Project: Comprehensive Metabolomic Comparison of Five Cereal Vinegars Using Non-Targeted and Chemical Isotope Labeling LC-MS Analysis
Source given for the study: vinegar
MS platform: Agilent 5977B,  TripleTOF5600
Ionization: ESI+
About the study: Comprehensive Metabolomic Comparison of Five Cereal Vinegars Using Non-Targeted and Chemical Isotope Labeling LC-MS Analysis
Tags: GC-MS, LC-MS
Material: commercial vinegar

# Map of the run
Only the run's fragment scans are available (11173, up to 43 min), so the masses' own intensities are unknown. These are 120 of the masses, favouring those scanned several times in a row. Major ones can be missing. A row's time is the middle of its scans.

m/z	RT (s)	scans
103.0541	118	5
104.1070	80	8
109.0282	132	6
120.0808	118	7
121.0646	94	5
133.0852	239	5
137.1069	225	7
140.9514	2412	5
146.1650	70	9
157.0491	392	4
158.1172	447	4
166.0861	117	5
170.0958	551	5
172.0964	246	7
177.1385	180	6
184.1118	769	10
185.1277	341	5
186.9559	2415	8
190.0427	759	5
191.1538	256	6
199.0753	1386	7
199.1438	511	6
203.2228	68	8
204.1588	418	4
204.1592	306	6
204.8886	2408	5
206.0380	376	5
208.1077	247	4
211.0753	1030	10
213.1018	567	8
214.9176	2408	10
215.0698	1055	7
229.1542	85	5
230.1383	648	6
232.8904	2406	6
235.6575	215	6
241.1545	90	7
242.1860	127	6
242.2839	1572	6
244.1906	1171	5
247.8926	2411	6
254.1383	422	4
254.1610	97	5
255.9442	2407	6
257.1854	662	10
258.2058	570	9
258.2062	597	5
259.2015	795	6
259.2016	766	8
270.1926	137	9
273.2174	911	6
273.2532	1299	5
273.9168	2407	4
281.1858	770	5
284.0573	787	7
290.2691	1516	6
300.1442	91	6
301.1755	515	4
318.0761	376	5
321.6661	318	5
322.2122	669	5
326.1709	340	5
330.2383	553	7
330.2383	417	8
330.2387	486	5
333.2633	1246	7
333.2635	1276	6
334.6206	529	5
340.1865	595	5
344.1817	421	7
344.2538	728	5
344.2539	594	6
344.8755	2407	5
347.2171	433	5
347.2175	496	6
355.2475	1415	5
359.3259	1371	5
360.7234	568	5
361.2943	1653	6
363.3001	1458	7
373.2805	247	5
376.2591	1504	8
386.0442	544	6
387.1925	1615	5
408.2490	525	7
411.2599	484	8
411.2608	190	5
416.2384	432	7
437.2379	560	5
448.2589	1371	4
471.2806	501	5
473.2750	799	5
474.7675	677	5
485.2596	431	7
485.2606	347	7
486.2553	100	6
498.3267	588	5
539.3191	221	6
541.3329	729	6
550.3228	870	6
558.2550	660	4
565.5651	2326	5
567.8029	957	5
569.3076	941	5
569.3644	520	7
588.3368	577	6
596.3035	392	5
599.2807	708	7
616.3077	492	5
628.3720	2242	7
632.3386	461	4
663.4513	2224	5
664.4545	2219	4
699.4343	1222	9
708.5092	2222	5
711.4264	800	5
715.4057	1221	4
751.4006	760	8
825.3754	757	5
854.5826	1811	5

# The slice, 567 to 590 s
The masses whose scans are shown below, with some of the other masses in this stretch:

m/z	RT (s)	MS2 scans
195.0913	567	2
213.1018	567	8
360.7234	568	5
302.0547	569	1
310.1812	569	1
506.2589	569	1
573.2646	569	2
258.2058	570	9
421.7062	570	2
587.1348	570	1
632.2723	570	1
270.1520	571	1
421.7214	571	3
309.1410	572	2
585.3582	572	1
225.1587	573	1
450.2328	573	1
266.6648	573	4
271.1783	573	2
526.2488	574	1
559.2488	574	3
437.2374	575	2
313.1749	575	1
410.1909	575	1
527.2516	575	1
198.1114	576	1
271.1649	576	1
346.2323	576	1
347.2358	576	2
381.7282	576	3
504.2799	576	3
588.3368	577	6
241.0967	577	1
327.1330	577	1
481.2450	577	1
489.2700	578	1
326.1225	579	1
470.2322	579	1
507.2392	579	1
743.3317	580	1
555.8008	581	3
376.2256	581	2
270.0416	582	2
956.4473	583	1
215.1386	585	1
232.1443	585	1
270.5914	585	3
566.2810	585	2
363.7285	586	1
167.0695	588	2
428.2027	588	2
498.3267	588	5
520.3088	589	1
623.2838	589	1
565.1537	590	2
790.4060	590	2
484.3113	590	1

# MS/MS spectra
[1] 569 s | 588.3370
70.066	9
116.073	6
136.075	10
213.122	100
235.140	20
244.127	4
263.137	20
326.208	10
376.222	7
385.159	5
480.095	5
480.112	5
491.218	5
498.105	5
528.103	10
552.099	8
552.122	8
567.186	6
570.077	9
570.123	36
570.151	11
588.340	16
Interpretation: Ion C30H46N5O7+, likely [M+H]+ of C30H45N5O7; structure open. (p = 0.74).
Chance of each structure for C30H45N5O7 [M+H]+: CCC(C)C(NC(=O)C(NC(=O)C(N)Cc1ccc(O)cc1)C(C)C)C(=O)N1CCCC1C(=O)N1CCCC1C(=O)O (in silico), p=0.13 | other, p=0.87
Fragment ions: 588.340: C30H46N5O7+ (precursor) | 326.208: C16H28N3O4+ | 235.140: C8H19N4O4+ | 136.075: C8H10NO+ | 70.066: C4H8N+

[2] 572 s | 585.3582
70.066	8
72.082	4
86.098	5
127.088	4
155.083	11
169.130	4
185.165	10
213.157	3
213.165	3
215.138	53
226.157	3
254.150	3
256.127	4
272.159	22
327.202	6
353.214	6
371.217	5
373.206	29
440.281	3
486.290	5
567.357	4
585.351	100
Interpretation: Fragments with one fitting formula: 127.088 C6H11N2O+, 70.066 C4H8N+.

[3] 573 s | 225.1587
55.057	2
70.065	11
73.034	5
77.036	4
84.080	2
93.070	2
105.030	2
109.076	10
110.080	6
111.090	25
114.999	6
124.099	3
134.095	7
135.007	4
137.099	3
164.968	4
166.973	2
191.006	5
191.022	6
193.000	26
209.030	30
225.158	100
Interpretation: Fragments with one fitting formula: 109.076 C6H9N2+, 93.070 C7H9+, 70.065 C4H8N+.

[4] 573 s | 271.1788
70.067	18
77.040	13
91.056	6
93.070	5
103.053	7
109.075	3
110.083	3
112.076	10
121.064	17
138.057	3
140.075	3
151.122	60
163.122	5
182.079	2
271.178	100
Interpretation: Fragments with one fitting formula: 112.076 C6H10NO+, 93.070 C7H9+, 91.056 C7H7+, 77.040 C6H5+.

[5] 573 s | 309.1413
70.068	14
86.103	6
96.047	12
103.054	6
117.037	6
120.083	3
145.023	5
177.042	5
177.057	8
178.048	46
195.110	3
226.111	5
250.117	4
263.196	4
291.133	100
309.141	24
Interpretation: Precursor loses H2O to 291.133. Fragments with one fitting formula: 103.054 C8H7+. Formula candidates: C13H22N2NaO5+ 0.10.

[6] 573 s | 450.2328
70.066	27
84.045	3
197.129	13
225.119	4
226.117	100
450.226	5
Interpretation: Tentative composition C21H32N5O6+. (p = 0.62).
Fragment ions: 197.129: C10H17N2O2+ | 70.066: C4H8N+

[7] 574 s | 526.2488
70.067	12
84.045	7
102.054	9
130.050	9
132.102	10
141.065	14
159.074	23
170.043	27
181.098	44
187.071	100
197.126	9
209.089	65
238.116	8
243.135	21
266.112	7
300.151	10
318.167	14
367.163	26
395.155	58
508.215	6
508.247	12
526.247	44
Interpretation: Fragments with one fitting formula: 130.050 C5H8NO3+, 102.054 C4H8NO2+, 84.045 C4H6NO+.

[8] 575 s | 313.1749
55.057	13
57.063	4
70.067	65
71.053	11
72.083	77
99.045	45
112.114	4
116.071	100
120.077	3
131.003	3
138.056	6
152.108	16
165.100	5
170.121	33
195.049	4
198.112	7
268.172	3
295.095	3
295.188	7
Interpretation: Fragments with one fitting formula: 138.056 C7H8NO2+, 116.071 C5H10NO2+.

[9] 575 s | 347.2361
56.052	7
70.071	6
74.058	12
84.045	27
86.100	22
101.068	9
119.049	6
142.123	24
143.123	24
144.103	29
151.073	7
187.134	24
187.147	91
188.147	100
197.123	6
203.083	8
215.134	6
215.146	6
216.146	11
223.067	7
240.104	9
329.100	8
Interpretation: Ion C16H32N3O5+, likely [M+H]+ of C16H31N3O5; structure open. The selected precursor is its M+1 isotope peak. (p = 0.86)

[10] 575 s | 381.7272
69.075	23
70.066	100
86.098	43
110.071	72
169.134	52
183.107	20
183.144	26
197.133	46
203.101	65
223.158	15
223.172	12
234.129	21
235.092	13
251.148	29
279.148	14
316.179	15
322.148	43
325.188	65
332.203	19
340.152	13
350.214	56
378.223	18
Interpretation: Fragments with one fitting formula: 86.098 C5H12N+, 70.066 C4H8N+.

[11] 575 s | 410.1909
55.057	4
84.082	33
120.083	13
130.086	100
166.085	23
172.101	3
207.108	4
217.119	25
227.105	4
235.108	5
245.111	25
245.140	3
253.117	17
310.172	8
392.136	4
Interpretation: Ion C19H28N3O7+, likely [M+H]+ of C19H27N3O7; structure open. (p = 0.82).
Fragment ions: 253.117: C12H17N2O4+ | 235.108: C12H15N2O3+ | 217.119: C9H17N2O4+ | 130.086: C6H12NO2+ | 84.082: C5H10N+

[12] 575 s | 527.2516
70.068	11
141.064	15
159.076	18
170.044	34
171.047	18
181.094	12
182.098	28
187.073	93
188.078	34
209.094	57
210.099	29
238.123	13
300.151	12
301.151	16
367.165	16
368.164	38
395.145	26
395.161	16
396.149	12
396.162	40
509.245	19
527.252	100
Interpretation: Ion C25H32FN8O4+; neutral C25H31FN8O4, RDBE 14; structure open.
Fragment ions: 527.252: C25H32FN8O4+ (precursor) | 509.245: C25H30FN8O3+ loss of H2O | 395.145: C19H19N6O4+ | 301.151: C13H17N8O+ | 171.047: C11H6FN+• | 170.044: C7H8NO4+

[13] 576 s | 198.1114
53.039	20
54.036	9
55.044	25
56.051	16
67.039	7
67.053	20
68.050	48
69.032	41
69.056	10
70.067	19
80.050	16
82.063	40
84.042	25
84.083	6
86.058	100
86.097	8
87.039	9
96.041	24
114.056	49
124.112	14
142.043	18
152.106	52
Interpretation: Tentative composition C10H16NO3+. The call may need more than this one scan.

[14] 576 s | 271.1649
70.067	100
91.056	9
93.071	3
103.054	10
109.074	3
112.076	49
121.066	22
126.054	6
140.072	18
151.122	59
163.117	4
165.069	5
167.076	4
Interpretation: Fragments with one fitting formula: 140.072 C7H10NO2+, 121.066 C8H9O+, 103.054 C8H7+.

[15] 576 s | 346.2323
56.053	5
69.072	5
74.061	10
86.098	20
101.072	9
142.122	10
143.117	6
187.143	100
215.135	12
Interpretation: Tentatively Thr-Ile-Leu, CCC(C)C(NC(=O)C(N)C(C)O)C(=O)NC(CC(C)C)C(=O)O or a related isomer (C16H31N3O5, [M+H]+). (p = 0.51).
Chance of each structure for C16H31N3O5 [M+H]+: Thr-Ile-Leu, CCC(C)C(NC(=O)C(N)C(C)O)C(=O)NC(CC(C)C)C(=O)O, p=0.04 | Thr-Ile-Ile, CCC(C)C(NC(=O)C(NC(=O)C(N)C(C)O)C(C)CC)C(=O)O, p=0.04 | Thr-Leu-Leu, CC(C)CC(NC(=O)C(CC(C)C)NC(=O)C(N)C(C)O)C(=O)O, p=0.04 | Thr-Leu-Ile, CCC(C)C(NC(=O)C(CC(C)C)NC(=O)C(N)C(C)O)C(=O)O, p=0.04 | other, p=0.84
Fragment ions: 187.143: C9H19N2O2+ | 143.117: C7H15N2O+ | 142.122: C8H16NO+ | 101.072: C4H9N2O+ | 74.061: C3H8NO+

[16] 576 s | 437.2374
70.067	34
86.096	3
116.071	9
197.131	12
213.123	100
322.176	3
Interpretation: Ion C21H33N4O6+, likely [M+H]+ of C21H32N4O6; structure open. (p = 0.98).
Chance of each structure for C21H32N4O6 [M+H]+: CCC(C)C(NC(=O)C1CCC(=O)N1)C(=O)N1CCCC1C(=O)N1CCCC1C(=O)O (in silico), p=0.07 | CC(C)CC(NC(=O)C1CCC(=O)N1)C(=O)N1CCCC1C(=O)N1CCCC1C(=O)O (in silico), p=0.04 | other, p=0.89
Fragment ions: 213.123: C10H17N2O3+ | 116.071: C5H10NO2+

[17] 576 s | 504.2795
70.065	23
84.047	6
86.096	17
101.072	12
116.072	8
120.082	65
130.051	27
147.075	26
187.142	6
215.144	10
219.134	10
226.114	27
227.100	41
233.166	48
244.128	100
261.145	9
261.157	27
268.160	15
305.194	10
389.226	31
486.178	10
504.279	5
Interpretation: Composition C25H38N5O6+; not identified further. (p = 0.99).
Fragment ions: 504.279: C25H38N5O6+ (precursor) | 389.226: C16H31N5O6+• | 261.157: C10H21N4O4+ | 261.145: C11H21N2O5+ | 244.128: C10H18N3O4+ | 233.166: C14H21N2O+ | 227.100: C5H15N4O6+ | 226.114: C5H16N5O5+ | 219.134: C9H19N2O4+ | 215.144: C15H19O+ | 130.051: C5H8NO3+ | 120.082: C8H10N+ | 116.072: C5H10NO2+ | 101.072: C4H9N2O+ | 86.096: C5H12N+ | 70.065: C4H8N+

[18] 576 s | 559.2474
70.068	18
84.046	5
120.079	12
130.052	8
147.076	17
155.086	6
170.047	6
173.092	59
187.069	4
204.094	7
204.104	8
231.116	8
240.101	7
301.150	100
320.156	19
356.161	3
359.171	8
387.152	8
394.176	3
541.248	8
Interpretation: Ion C26H35N6O8+, likely [M+H]+ of C26H34N6O8; structure open. This scan alone may not settle the call. (p = 0.81).
Chance of each structure for C26H34N6O8 [M+H]+: NC(=O)CCC(NC(=O)C1CCC(=O)N1)C(=O)NC(Cc1ccccc1)C(=O)N1CCCC1C(=O)NCC(=O)O (in silico), p=0.14 | other, p=0.86
Fragment ions: 387.152: C15H23N4O8+ | 320.156: C11H22N5O6+ | 301.150: C12H21N4O5+ | 240.101: C15H14NO2+ | 231.116: C18H15+ | 204.104: C12H14NO2+ | 173.092: C7H13N2O3+ | 155.086: C12H11+ | 147.076: C5H11N2O3+

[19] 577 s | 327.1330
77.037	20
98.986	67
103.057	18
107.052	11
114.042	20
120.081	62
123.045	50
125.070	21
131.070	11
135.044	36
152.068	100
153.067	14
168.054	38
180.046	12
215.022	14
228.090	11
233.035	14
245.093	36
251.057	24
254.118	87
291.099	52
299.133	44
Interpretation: Tentative composition C18H19N2O4+. (p = 0.57).
Fragment ions: 254.118: C16H16NO2+ loss of C2H3NO2 | 251.057: C15H9NO3+• | 245.093: C13H13N2O3+ loss of C5H6O | 228.090: C13H12N2O2+• | 168.054: C7H8N2O3+• | 153.067: C7H9N2O2+ | 135.044: C8H7O2+ | 131.070: C6H11O3+ | 123.045: C7H7O2+ | 120.081: C8H10N+

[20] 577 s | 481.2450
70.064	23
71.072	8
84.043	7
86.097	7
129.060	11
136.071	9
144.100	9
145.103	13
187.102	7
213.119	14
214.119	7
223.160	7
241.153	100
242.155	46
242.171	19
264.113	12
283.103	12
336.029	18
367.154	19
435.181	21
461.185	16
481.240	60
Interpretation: Tentative composition C22H34N5O7+. The selected precursor is its M+1 isotope peak. (p = 0.76)

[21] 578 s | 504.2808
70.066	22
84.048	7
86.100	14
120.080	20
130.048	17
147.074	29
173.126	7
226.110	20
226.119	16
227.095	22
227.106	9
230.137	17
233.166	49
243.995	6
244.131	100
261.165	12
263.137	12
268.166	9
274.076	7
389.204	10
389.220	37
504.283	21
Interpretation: Composition C25H38N5O6+; not identified further. This scan alone may not settle the call. (p = 0.97).
Fragment ions: 504.283: C25H38N5O6+ (precursor) | 389.220: C20H29N4O4+ | 389.204: C19H27N5O4+• | 268.166: C13H22N3O3+ | 261.165: C20H21+ | 233.166: C14H21N2O+ | 227.106: C15H15O2+ | 227.095: C14H13NO2+• | 226.119: C10H16N3O3+ | 226.110: C12H12N5+ | 70.066: C4H8N+

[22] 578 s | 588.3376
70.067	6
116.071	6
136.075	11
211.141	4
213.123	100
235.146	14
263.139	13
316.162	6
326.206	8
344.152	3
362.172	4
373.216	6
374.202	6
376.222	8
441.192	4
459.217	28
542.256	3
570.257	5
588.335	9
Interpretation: Ion C30H46N5O7+, likely [M+H]+ of C30H45N5O7; structure open. (p = 0.94).
Chance of each structure for C30H45N5O7 [M+H]+: CCC(C)C(NC(=O)C(NC(=O)C(N)Cc1ccc(O)cc1)C(C)C)C(=O)N1CCCC1C(=O)N1CCCC1C(=O)O (in silico), p=0.14 | CC(C)CC(NC(=O)C(NC(=O)C(N)Cc1ccc(O)cc1)C(C)C)C(=O)N1CCCC1C(=O)N1CCCC1C(=O)O (in silico), p=0.07 | other, p=0.79
Fragment ions: 588.335: C30H46N5O7+ (precursor) | 459.217: C27H29N3O4+• | 441.192: C25H29O7+ | 374.202: C15H28N5O6+ | 362.172: C18H24N3O5+ | 316.162: C12H22N5O5+ | 263.139: C14H19N2O3+ | 235.146: C13H19N2O2+ | 136.075: C8H10NO+ | 116.071: C5H10NO2+

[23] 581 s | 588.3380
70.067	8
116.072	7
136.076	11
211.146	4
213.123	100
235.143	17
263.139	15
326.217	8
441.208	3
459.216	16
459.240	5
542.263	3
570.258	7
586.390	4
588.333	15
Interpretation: Ion C30H46N5O7+, likely [M+H]+ of C30H45N5O7; structure open. (p = 0.95). Likely class: Polypeptides.
Chance of each structure for C30H45N5O7 [M+H]+: CCC(C)C(NC(=O)C(NC(=O)C(N)Cc1ccc(O)cc1)C(C)C)C(=O)N1CCCC1C(=O)N1CCCC1C(=O)O (in silico), p=0.14 | CC(C)CC(NC(=O)C(NC(=O)C(N)Cc1ccc(O)cc1)C(C)C)C(=O)N1CCCC1C(=O)N1CCCC1C(=O)O (in silico), p=0.07 | other, p=0.79
Fragment ions: 588.333: C30H46N5O7+ (precursor) | 263.139: C14H19N2O3+ | 235.143: C13H19N2O2+ | 213.123: C10H17N2O3+ | 136.076: C8H10NO+

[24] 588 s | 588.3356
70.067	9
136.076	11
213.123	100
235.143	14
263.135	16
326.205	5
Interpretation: Ion C30H46N5O7+, likely [M+H]+ of C30H45N5O7; structure open. (p = 0.99).
Chance of each structure for C30H45N5O7 [M+H]+: CCC(C)C(NC(=O)C(NC(=O)C(N)Cc1ccc(O)cc1)C(C)C)C(=O)N1CCCC1C(=O)N1CCCC1C(=O)O (in silico), p=0.14 | CC(C)CC(NC(=O)C(NC(=O)C(N)Cc1ccc(O)cc1)C(C)C)C(=O)N1CCCC1C(=O)N1CCCC1C(=O)O (in silico), p=0.07 | other, p=0.79
Fragment ions: 263.135: C9H19N4O5+ | 213.123: C10H17N2O3+ | 136.076: C8H10NO+

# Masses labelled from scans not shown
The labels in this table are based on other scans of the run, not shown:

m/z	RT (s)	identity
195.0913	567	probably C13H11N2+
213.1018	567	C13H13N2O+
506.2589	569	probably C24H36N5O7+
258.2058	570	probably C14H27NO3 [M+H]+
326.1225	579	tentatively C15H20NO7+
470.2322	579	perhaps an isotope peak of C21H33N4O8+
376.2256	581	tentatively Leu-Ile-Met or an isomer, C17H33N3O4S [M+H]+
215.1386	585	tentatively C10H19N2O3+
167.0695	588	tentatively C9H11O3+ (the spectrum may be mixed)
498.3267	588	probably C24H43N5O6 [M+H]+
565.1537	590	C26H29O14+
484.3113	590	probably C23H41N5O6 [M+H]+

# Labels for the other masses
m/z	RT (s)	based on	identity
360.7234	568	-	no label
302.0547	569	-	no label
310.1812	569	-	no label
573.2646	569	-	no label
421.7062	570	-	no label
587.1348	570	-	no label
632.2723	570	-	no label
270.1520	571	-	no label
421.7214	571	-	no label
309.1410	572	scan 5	no label
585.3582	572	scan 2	no label
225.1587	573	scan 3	no label
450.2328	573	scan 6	tentatively C21H32N5O6+
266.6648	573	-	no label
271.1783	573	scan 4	no label
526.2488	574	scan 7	no label
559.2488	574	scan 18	probably C26H34N6O8 [M+H]+
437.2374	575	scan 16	probably C21H32N4O6 [M+H]+
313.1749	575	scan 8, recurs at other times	no label (perhaps background, or a peak's tail)
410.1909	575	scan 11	probably C19H27N3O7 [M+H]+
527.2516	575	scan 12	C25H32FN8O4+
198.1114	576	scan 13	tentatively C10H16NO3+
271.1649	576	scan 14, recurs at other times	no label (perhaps background, or a peak's tail)
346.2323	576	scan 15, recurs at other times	tentatively Thr-Ile-Leu or an isomer, C16H31N3O5 [M+H]+ (perhaps background, or a peak's tail)
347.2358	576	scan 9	perhaps an isotope peak of C16H32N3O5+
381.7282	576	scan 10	no label
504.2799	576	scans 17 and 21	C25H38N5O6+
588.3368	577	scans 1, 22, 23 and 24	probably C30H45N5O7 [M+H]+
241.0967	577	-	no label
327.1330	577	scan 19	tentatively C18H19N2O4+
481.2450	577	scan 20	perhaps an isotope peak of C22H34N5O7+
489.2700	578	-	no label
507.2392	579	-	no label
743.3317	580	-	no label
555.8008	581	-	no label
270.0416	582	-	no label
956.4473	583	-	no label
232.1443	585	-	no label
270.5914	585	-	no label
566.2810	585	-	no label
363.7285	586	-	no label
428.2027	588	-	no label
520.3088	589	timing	probably [M+Na]+ of the molecule that gives 498.3267 (C24H43N5O6)
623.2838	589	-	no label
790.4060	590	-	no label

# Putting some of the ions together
- At 588 s, 2 masses probably come from one molecule, C24H43N5O6: 498.3267 [M+H]+ and 520.3088 [M+Na]+.